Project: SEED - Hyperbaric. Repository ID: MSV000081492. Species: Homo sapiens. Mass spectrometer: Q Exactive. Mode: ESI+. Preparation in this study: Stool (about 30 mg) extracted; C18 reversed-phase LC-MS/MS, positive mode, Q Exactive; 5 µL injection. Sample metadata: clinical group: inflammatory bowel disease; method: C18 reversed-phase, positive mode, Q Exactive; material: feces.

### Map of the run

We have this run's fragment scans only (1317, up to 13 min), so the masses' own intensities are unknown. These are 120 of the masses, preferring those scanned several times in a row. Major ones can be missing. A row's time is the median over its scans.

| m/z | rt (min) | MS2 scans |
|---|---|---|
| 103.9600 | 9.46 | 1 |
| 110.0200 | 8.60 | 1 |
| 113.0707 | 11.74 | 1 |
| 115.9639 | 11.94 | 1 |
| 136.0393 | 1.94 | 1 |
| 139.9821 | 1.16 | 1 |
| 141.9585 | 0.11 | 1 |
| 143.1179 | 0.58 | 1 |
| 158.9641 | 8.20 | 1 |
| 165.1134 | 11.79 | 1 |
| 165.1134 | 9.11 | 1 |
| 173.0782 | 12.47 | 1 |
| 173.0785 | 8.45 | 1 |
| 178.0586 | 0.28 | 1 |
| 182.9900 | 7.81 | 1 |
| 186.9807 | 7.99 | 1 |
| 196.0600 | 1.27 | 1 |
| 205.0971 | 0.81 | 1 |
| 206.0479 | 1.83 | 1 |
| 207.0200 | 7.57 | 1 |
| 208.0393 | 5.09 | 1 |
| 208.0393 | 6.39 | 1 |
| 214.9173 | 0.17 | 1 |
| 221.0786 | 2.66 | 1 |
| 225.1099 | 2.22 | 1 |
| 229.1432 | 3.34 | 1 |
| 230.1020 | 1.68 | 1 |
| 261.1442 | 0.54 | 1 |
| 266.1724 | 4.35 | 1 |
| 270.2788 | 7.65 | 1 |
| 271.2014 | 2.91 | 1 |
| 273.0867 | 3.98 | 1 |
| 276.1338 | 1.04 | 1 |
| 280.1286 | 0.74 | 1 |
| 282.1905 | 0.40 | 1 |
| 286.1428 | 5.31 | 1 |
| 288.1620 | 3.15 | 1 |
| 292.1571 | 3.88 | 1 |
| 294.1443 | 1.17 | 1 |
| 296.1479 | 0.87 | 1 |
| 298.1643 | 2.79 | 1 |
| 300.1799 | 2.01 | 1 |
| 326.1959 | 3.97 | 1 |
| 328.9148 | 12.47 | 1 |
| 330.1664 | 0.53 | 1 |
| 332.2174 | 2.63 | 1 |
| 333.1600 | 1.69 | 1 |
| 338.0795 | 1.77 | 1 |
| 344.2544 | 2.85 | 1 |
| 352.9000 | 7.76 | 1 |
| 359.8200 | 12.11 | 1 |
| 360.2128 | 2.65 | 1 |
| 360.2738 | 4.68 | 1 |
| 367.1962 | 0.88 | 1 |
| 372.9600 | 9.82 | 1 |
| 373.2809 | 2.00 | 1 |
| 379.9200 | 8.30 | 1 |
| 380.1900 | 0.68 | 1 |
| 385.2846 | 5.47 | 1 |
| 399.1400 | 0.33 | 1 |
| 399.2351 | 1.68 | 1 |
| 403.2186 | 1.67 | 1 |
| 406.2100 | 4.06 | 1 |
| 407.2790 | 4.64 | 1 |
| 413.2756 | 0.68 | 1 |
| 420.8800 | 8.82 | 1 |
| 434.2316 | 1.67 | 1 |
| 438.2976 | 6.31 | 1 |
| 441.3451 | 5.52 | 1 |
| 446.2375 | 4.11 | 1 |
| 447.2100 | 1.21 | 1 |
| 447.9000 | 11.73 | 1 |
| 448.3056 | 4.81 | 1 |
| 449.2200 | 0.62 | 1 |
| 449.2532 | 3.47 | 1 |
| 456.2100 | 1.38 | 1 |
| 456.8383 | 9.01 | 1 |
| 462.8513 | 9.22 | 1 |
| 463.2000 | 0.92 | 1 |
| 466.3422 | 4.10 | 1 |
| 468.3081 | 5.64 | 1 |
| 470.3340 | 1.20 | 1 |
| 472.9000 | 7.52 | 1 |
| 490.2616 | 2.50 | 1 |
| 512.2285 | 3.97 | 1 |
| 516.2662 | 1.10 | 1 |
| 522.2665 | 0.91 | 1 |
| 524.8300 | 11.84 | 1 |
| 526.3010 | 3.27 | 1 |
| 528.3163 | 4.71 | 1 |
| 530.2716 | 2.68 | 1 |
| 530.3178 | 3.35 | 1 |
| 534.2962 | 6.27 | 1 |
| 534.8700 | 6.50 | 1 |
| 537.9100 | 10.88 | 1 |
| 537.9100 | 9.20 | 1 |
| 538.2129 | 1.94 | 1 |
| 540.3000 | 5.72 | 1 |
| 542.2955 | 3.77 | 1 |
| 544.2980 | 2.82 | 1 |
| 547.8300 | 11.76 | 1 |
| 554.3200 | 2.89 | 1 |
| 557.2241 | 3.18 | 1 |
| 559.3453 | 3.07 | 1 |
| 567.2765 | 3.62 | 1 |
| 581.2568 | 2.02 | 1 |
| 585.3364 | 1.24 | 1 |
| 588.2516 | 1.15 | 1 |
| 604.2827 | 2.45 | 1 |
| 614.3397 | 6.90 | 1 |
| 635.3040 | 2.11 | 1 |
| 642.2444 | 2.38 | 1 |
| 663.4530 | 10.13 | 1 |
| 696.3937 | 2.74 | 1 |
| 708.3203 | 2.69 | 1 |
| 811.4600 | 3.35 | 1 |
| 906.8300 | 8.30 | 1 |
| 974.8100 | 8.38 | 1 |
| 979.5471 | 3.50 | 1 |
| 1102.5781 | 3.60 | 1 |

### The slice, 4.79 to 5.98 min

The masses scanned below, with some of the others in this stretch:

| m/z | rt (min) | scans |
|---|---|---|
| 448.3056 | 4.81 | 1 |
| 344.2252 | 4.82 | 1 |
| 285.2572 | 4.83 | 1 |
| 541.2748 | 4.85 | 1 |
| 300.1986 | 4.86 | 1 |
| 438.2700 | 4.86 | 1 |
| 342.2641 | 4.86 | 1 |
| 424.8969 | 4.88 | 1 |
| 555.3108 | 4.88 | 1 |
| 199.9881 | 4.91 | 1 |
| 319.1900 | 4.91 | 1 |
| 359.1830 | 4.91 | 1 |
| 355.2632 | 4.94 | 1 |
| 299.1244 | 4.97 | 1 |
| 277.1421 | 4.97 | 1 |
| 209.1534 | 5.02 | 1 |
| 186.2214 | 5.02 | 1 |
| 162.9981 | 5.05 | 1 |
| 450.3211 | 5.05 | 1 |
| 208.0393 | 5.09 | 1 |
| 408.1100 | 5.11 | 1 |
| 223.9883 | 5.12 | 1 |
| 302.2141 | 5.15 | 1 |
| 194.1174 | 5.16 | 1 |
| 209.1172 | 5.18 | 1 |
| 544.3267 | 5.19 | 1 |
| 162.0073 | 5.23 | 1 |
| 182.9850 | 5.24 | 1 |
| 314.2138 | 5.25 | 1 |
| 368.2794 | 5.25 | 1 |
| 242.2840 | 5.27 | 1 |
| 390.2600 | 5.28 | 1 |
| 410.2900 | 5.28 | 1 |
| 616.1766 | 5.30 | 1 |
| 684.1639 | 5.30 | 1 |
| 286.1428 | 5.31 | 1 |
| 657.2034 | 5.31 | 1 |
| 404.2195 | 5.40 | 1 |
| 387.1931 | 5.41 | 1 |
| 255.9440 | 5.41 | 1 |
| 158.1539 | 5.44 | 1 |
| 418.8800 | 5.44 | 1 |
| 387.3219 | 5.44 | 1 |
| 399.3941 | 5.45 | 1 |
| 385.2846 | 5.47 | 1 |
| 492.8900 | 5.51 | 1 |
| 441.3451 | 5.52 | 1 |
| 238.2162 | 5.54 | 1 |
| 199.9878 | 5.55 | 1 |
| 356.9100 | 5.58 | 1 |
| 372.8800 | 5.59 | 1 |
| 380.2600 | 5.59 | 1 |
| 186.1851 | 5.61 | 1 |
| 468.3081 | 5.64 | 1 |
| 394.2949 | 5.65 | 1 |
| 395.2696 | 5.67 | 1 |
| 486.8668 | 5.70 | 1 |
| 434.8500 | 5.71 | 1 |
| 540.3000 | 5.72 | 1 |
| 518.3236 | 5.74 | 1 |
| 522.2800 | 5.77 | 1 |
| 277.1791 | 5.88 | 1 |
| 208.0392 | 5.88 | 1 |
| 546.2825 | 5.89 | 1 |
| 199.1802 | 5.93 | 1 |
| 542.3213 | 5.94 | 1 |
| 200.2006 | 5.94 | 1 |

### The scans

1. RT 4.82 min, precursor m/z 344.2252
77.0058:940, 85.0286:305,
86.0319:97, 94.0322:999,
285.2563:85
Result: Ranked ion formulas (unconfirmed): C18H34NO3S+ 0.82. The first would be C18H33NO3S as [M+H]+. Assuming C18H34NO3S+: peaks explained: 94.0322 C2H8NOS+, 85.0286 C4H5O2+, 77.0058 C2H5OS+. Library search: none.

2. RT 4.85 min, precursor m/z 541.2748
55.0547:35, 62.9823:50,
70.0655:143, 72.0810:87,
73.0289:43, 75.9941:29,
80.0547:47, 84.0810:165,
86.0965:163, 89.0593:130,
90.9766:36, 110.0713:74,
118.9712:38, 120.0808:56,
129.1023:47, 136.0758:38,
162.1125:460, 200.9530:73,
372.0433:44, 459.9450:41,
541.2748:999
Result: Low-mass fragments fit 162.1125 C7H16NO3+, 136.0758 C8H10NO+, 129.1023 C6H13N2O+, 120.0808 C8H10N+, 110.0713 C5H8N3+, 89.0593 C4H9O2+, 86.0965 C5H12N+, 84.0810 C5H10N+, 73.0289 C3H5O2+, 72.0810 C4H10N+, 70.0655 C4H8N+, 55.0547 C4H7+. Formula: undetermined. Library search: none.

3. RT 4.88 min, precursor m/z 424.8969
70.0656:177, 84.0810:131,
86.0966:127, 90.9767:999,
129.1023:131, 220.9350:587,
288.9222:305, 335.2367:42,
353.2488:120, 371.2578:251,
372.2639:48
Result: Low-mass fragments fit 129.1023 C6H13N2O+, 86.0966 C5H12N+, 84.0810 C5H10N+, 70.0656 C4H8N+. Formula: undetermined. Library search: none.

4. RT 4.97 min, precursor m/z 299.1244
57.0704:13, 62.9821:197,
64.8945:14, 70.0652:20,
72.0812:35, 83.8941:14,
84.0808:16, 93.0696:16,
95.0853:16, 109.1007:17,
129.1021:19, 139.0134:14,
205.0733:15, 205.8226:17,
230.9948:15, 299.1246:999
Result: Low-mass fragments fit 139.0134 C5H3N2O3+, 129.1021 C6H13N2O+, 109.1007 C8H13+, 95.0853 C7H11+, 93.0696 C7H9+, 84.0808 C5H10N+, 72.0812 C4H10N+, 70.0652 C4H8N+, 57.0704 C4H9+. Formula: undetermined. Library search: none.

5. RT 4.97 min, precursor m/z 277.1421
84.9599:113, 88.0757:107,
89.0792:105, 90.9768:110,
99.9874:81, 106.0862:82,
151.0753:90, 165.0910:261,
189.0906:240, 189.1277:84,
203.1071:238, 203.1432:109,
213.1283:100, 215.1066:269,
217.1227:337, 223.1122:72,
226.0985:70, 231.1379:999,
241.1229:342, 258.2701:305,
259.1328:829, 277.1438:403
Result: C16H21O4+; most likely C16H20O4 as [M+H]+. No structure assigned. Confidence 0.81.
Annotated peaks: 151.0753: C9H11O2+; 165.0910: C10H13O2+; 189.0906: C12H13O2+ loss of C4H8O2; 189.1277: C13H17O+ loss of C3H4O3; 203.1071: C13H15O2+ loss of C3H6O2; 203.1432: C14H19O+ loss of C2H2O3; 213.1283: C15H17O+ loss of CH2O2 + H2O; 215.1066: C14H15O2+ loss of C2H6O2; 217.1227: C14H17O2+ loss of C2H4O2; 223.1122: C16H15O+ loss of 3 H2O; 231.1379: C15H19O2+ loss of CH2O2; 241.1229: C16H17O2+ loss of 2 H2O; 259.1328: C16H19O3+ loss of H2O; 277.1438: C16H21O4+ precursor
Chance of each structure: CC1=C(C)C(=O)C(CCC2(C)CCC(=O)O2)=C(C)C1=O as [M+H]+ 0.21; CC(=CCC1=C(C)C(=O)C(C)=C(C)C1=O)CCC(=O)O as [M+H]+ 0.16; Tocopheronic acid, CC1=C(C)C(=O)C(CCC(C)(O)CCC(=O)O)=C(C)C1=O as [M+H-H2O]+ 0.07; other 0.56

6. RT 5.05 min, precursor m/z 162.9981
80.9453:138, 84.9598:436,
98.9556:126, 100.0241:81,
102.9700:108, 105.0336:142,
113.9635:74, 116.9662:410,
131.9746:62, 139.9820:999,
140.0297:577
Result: Likely inorganic or metal-containing ion. Confidence 0.80.

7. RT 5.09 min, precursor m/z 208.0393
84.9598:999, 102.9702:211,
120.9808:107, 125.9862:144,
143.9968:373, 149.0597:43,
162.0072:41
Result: Likely calcium adduct ion: CaC7H10N3O2+. Confidence 0.80.

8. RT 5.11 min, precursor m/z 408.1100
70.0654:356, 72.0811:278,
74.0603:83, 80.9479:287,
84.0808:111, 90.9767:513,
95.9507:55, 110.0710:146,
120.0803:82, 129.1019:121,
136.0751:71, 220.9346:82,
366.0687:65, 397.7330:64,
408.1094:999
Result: C18H19N5NaO3S+; most likely C18H19N5O3S as [M+Na]+. No structure assigned. Confidence 0.93. Likely class: Benzene and substituted derivatives. This ion alone may not settle the call.
Annotated peaks: 70.0654: C4H8N+; 72.0811: C4H10N+; 74.0603: C3H8NO+; 84.0808: C5H10N+; 110.0710: C5H8N3+; 120.0803: C8H10N+; 129.1019: C6H13N2O+; 136.0751: C8H10NO+; 408.1094: C18H19N5NaO3S+ precursor

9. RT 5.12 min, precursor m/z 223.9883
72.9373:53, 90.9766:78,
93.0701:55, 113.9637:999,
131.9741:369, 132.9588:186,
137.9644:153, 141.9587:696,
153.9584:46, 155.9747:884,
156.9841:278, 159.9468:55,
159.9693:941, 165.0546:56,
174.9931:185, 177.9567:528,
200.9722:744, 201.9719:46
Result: Likely inorganic or metal-containing ion. Confidence 0.80.

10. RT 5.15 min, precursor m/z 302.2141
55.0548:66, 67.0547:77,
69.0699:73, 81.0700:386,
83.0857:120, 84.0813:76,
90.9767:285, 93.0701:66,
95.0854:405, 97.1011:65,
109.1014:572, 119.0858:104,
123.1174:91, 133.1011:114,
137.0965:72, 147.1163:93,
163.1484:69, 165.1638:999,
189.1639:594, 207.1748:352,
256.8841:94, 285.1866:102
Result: Ion formula probably C16H32NO2S+. Confidence 0.81.
Annotated peaks: 55.0548: C4H7+; 67.0547: C5H7+; 69.0699: C5H9+; 81.0700: C6H9+; 83.0857: C6H11+; 84.0813: C5H10N+; 93.0701: C7H9+; 95.0854: C7H11+; 97.1011: C7H13+; 109.1014: C8H13+; 119.0858: C9H11+; 123.1174: C9H15+; 133.1011: C10H13+; 137.0965: C9H13O+; 147.1163: C11H15+; 163.1484: C12H19+; 165.1638: C12H21+; 189.1639: C14H21+; 207.1748: C14H23O+

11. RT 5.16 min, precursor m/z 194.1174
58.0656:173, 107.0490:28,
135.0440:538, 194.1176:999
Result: [M]+ of C11H16NO2; best candidate, uncertain: (4-carboxyphenyl)methyl-trimethylazanium, C[N+](C)(C)Cc1ccc(C(=O)O)cc1. Confidence 0.57.
Annotated peaks: 58.0656: C3H8N+; 107.0490: C7H7O+ loss of C4H9NO; 135.0440: C8H7O2+ loss of C3H9N; 194.1176: C11H16NO2+ precursor
Chance of each structure for C11H16NO2 [M]+: (4-carboxyphenyl)methyl-trimethylazanium, C[N+](C)(C)Cc1ccc(C(=O)O)cc1 0.57; (3-carboxyphenyl)methyl-trimethylazanium, C[N+](C)(C)Cc1cccc(C(=O)O)c1 0.06; other 0.37

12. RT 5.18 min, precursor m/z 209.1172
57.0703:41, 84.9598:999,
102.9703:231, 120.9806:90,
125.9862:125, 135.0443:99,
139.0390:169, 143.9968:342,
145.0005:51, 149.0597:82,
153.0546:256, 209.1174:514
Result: Ion formula probably C12H17O3+. This spectrum alone may not be enough to confirm it. Some main peaks are unassigned, so the spectrum may be mixed.

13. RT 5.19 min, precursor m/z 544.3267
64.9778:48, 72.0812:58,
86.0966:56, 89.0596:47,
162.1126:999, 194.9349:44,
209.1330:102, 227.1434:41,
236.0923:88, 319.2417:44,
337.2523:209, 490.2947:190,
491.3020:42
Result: C31H46NO7+; most likely C31H45NO7 as [M+H]+. No structure assigned. Confidence 0.84. Likely class: Steroids and steroid derivatives. A better scan would help confirm this.
Annotated peaks: 72.0812: C4H10N+; 86.0966: C5H12N+; 162.1126: C7H16NO3+; 209.1330: C16H17+; 227.1434: C16H19O+; 236.0923: C12H14NO4+; 319.2417: C24H31+; 337.2523: C24H33O+; 490.2947: C31H40NO4+ loss of 3 H2O; 491.3020: C28H43O7+ loss of C3H3N
Chance of each structure for C31H45NO7 [M+H]+: CC(CCC(=O)Nc1ccc(O)c(C(=O)O)c1)C1CCC2C3C(O)CC4CC(O)CCC4(C)C3CC(O)C12C (in silico) 0.15; other 0.85

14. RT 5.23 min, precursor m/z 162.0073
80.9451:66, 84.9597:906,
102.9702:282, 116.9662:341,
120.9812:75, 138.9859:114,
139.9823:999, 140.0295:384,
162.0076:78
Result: Likely inorganic or metal-containing ion. Confidence 0.80.

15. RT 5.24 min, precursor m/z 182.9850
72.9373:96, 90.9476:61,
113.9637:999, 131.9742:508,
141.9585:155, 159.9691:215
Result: Likely inorganic or metal-containing ion. Confidence 0.80.

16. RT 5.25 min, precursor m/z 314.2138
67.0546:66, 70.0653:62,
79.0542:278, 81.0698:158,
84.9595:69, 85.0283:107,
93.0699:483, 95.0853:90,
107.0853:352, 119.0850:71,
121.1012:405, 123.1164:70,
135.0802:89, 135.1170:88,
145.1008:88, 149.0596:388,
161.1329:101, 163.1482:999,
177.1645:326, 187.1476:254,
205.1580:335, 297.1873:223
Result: Ion formula probably C17H32NO2S+. Confidence 0.78.
Annotated peaks: 67.0546: C5H7+; 70.0653: C4H8N+; 79.0542: C6H7+; 81.0698: C6H9+; 85.0283: C4H5O2+; 93.0699: C7H9+; 95.0853: C7H11+; 107.0853: C8H11+; 119.0850: C9H11+; 121.1012: C9H13+; 123.1164: C9H15+; 135.0802: C9H11O+; 135.1170: C10H15+; 145.1008: C11H13+; 149.0596: C9H9O2+; 161.1329: C12H17+; 163.1482: C12H19+; 177.1645: C13H21+; 187.1476: C14H19+; 205.1580: C14H21O+; 297.1873: C17H29O2S+ loss of NH3

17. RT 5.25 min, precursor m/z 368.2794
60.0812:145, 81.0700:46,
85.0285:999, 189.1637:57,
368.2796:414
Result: Level 3: CAR 14:2 | C21H37NO4 | [M+H]+.
Annotated peaks: 60.0812: C3H10N+; 81.0700: C6H9+; 85.0285: C4H5O2+; 189.1637: C14H21+; 368.2796: C21H38NO4+ precursor

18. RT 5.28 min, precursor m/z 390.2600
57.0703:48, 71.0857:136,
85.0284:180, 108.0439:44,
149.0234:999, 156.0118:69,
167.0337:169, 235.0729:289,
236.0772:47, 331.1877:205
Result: Elutes with scan 17, and together they fit one molecule, C21H37NO4, as [M+H]+ there and [M+Na]+ here. Likely the lipid CAR 14:2 (C21H37NO4, [M+Na]+). This ion alone may not settle the call. Confidence 0.84.
Annotated peaks: 57.0703: C4H9+; 71.0857: C5H11+; 85.0284: C4H5O2+; 108.0439: C6H6NO+; 149.0234: C8H5O3+; 167.0337: C8H7O4+; 331.1877: C18H28NaO4+ loss of C3H9N

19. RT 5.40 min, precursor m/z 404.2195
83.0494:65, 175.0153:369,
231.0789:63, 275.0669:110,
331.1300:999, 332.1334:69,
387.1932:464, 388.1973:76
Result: Likely metal adduct ion. Confidence 0.57.

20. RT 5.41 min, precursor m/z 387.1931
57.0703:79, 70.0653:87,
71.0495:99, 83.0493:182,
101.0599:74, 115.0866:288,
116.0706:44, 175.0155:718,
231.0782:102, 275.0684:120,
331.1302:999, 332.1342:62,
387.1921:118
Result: Ion formula probably C21H27N2O5+. Confidence 0.75.
Annotated peaks: 57.0703: C4H9+; 70.0653: C4H8N+; 71.0495: C4H7O+; 83.0493: C5H7O+; 101.0599: C5H9O2+; 115.0866: C5H11N2O+; 116.0706: C5H10NO2+; 331.1302: C17H19N2O5+ loss of C4H8; 387.1921: C21H27N2O5+ precursor

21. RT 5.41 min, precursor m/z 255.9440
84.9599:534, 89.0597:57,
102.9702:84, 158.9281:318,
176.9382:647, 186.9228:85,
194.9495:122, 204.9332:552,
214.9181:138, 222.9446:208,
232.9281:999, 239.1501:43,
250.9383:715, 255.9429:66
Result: Likely inorganic or metal-containing ion. Confidence 0.80.

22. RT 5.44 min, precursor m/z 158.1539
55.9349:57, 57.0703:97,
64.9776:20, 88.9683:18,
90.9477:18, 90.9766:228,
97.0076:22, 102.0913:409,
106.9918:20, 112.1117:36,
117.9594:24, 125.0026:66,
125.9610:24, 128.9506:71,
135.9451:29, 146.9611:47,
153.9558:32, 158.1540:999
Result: C9H20NO+; most likely C9H19NO as [M+H]+. No structure assigned. Confidence 0.89.
Annotated peaks: 57.0703: C4H9+; 102.0913: C5H12NO+ loss of C4H8; 112.1117: C7H14N+ loss of C2H6O; 158.1540: C9H20NO+ precursor
Chance of each structure for C9H19NO [M+H]+: 3-methyl-N-(2-methylpropyl)butanamide, CC(C)CNC(=O)CC(C)C 0.06; N-(2-methylpropyl)pentanamide, CCCCC(=O)NCC(C)C 0.06; N,N-dibutylformamide, CCCCN(C=O)CCCC 0.05; other 0.83

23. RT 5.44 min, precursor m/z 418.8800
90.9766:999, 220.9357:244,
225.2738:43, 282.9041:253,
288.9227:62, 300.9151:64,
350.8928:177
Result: Likely inorganic or metal-containing ion. Confidence 0.80.

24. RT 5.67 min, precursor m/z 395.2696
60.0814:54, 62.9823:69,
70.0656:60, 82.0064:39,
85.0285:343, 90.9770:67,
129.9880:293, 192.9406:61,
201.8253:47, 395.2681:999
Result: Low-mass fragments fit 85.0285 C4H5O2+, 70.0656 C4H8N+, 60.0814 C3H10N+. Formula: undetermined. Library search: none.

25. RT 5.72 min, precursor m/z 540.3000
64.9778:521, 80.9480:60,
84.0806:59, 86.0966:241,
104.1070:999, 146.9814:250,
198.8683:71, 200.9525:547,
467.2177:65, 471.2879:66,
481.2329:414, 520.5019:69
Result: Low-mass fragments fit 104.1070 C5H14NO+, 86.0966 C5H12N+, 84.0806 C5H10N+. Formula: undetermined. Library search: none.

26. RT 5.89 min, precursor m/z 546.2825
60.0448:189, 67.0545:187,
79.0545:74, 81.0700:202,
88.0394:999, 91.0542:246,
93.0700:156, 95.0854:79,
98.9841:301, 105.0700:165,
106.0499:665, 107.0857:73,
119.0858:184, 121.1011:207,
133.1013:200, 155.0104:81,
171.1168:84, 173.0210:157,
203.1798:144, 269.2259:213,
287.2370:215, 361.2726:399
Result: Tentatively the lipid LPS 20:4 (C26H44NO9P, [M+H]+). Confidence 0.58.
Annotated peaks: 60.0448: C2H6NO+; 67.0545: C5H7+; 79.0545: C6H7+; 81.0700: C6H9+; 88.0394: C3H6NO2+; 91.0542: C7H7+; 93.0700: C7H9+; 95.0854: C7H11+; 98.9841: H4O4P+; 105.0700: C8H9+; 106.0499: C3H8NO3+; 107.0857: C8H11+; 119.0858: C9H11+; 121.1011: C9H13+; 133.1013: C10H13+; 155.0104: C3H8O5P+; 171.1168: C13H15+; 173.0210: C3H10O6P+; 203.1798: C15H23+; 269.2259: C20H29+; 287.2370: C20H31O+; 361.2726: C23H37O3+

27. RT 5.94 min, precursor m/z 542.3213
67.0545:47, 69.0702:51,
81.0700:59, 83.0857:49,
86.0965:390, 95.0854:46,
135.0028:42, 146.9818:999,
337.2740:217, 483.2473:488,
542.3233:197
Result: Likely the lipid LPC 18:2 (C26H50NO7P, [M+Na]+). Confidence 0.82.
Annotated peaks: 67.0545: C5H7+; 69.0702: C5H9+; 81.0700: C6H9+; 83.0857: C6H11+; 86.0965: C5H12N+; 95.0854: C7H11+; 146.9818: C2H5NaO4P+; 337.2740: C21H37O3+; 483.2473: C23H41NaO7P+ loss of C3H9N; 542.3233: C26H50NNaO7P+ precursor

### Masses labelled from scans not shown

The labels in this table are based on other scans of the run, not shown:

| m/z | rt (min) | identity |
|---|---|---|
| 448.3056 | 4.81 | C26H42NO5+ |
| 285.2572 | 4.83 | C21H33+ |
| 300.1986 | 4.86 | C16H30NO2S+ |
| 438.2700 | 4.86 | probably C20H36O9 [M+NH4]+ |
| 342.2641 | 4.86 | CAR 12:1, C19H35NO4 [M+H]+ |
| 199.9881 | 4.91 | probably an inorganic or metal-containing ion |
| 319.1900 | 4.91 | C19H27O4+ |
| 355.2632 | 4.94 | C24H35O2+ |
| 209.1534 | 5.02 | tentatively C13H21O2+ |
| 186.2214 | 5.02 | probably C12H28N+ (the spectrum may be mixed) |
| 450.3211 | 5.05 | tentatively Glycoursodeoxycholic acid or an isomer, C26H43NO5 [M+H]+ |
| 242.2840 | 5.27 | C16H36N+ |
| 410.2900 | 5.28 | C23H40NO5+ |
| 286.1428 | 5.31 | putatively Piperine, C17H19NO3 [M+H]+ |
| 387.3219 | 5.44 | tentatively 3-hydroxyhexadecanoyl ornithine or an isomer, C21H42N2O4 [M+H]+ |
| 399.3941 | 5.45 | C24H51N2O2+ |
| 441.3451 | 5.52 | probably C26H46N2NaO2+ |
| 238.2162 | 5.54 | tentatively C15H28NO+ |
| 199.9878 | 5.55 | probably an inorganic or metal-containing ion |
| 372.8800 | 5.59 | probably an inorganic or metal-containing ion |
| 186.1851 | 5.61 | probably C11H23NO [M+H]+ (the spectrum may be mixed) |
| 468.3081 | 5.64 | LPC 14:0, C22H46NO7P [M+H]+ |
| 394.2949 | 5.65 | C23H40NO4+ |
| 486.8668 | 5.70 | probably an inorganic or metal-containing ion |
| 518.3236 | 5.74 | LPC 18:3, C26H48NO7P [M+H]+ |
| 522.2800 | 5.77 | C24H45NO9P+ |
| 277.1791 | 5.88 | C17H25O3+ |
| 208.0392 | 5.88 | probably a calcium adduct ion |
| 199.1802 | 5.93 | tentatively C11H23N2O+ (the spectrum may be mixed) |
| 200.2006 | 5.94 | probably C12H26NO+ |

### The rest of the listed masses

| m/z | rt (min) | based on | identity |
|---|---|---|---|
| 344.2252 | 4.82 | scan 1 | unlabelled |
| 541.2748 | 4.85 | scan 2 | unlabelled |
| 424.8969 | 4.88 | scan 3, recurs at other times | unlabelled (perhaps background, or a peak's tail) |
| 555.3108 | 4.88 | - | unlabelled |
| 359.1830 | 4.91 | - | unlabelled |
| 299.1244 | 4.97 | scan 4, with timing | probably [M+Na]+ of the molecule that gives 277.1421 (C16H20O4) |
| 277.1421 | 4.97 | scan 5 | probably C16H20O4 [M+H]+ |
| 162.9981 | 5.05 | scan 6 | probably an inorganic or metal-containing ion |
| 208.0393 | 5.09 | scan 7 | probably a calcium adduct ion |
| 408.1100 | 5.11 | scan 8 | probably C18H19N5O3S [M+Na]+ |
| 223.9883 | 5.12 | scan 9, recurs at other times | probably an inorganic or metal-containing ion (perhaps background, or a peak's tail) |
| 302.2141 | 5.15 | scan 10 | tentatively C16H32NO2S+ |
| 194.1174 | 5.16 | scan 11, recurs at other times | tentatively (4-carboxyphenyl)methyl-trimethylazanium, C11H16NO2 [M]+, usually a lab contaminant (perhaps background, or a peak's tail) |
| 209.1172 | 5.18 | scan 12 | tentatively C12H17O3+ (the spectrum may be mixed) |
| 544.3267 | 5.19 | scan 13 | probably C31H45NO7 [M+H]+ |
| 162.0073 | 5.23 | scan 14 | probably an inorganic or metal-containing ion |
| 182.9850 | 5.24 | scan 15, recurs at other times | probably an inorganic or metal-containing ion (perhaps background, or a peak's tail) |
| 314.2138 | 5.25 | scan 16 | tentatively C17H32NO2S+ |
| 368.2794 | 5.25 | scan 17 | CAR 14:2, C21H37NO4 [M+H]+ |
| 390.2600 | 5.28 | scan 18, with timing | probably [M+Na]+ of the molecule that gives 368.2794 (CAR 14:2) |
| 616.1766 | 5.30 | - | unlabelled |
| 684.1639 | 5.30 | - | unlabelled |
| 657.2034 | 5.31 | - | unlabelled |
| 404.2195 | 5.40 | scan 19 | probably a metal adduct ion |
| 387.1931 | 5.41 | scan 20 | tentatively C21H27N2O5+ |
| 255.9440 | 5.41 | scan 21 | probably an inorganic or metal-containing ion |
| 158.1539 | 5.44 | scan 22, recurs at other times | probably C9H19NO [M+H]+ (perhaps background, or a peak's tail) |
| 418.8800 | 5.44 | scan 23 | probably an inorganic or metal-containing ion |
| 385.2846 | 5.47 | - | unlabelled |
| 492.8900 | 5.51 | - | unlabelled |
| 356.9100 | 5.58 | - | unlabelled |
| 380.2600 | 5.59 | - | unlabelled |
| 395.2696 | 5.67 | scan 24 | unlabelled |
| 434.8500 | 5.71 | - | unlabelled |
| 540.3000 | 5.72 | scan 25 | unlabelled |
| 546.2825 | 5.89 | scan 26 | tentatively LPS 20:4, C26H44NO9P [M+H]+ |
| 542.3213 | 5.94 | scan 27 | likely LPC 18:2, C26H50NO7P [M+Na]+ |

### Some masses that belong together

- At 4.97 min, 2 masses probably come from one molecule, C16H20O4: 277.1421 [M+H]+ and 299.1244 [M+Na]+.
- At 5.25 min, 2 masses probably come from one molecule, CAR 14:2 (C21H37NO4): 368.2794 [M+H]+ and 390.2600 [M+Na]+.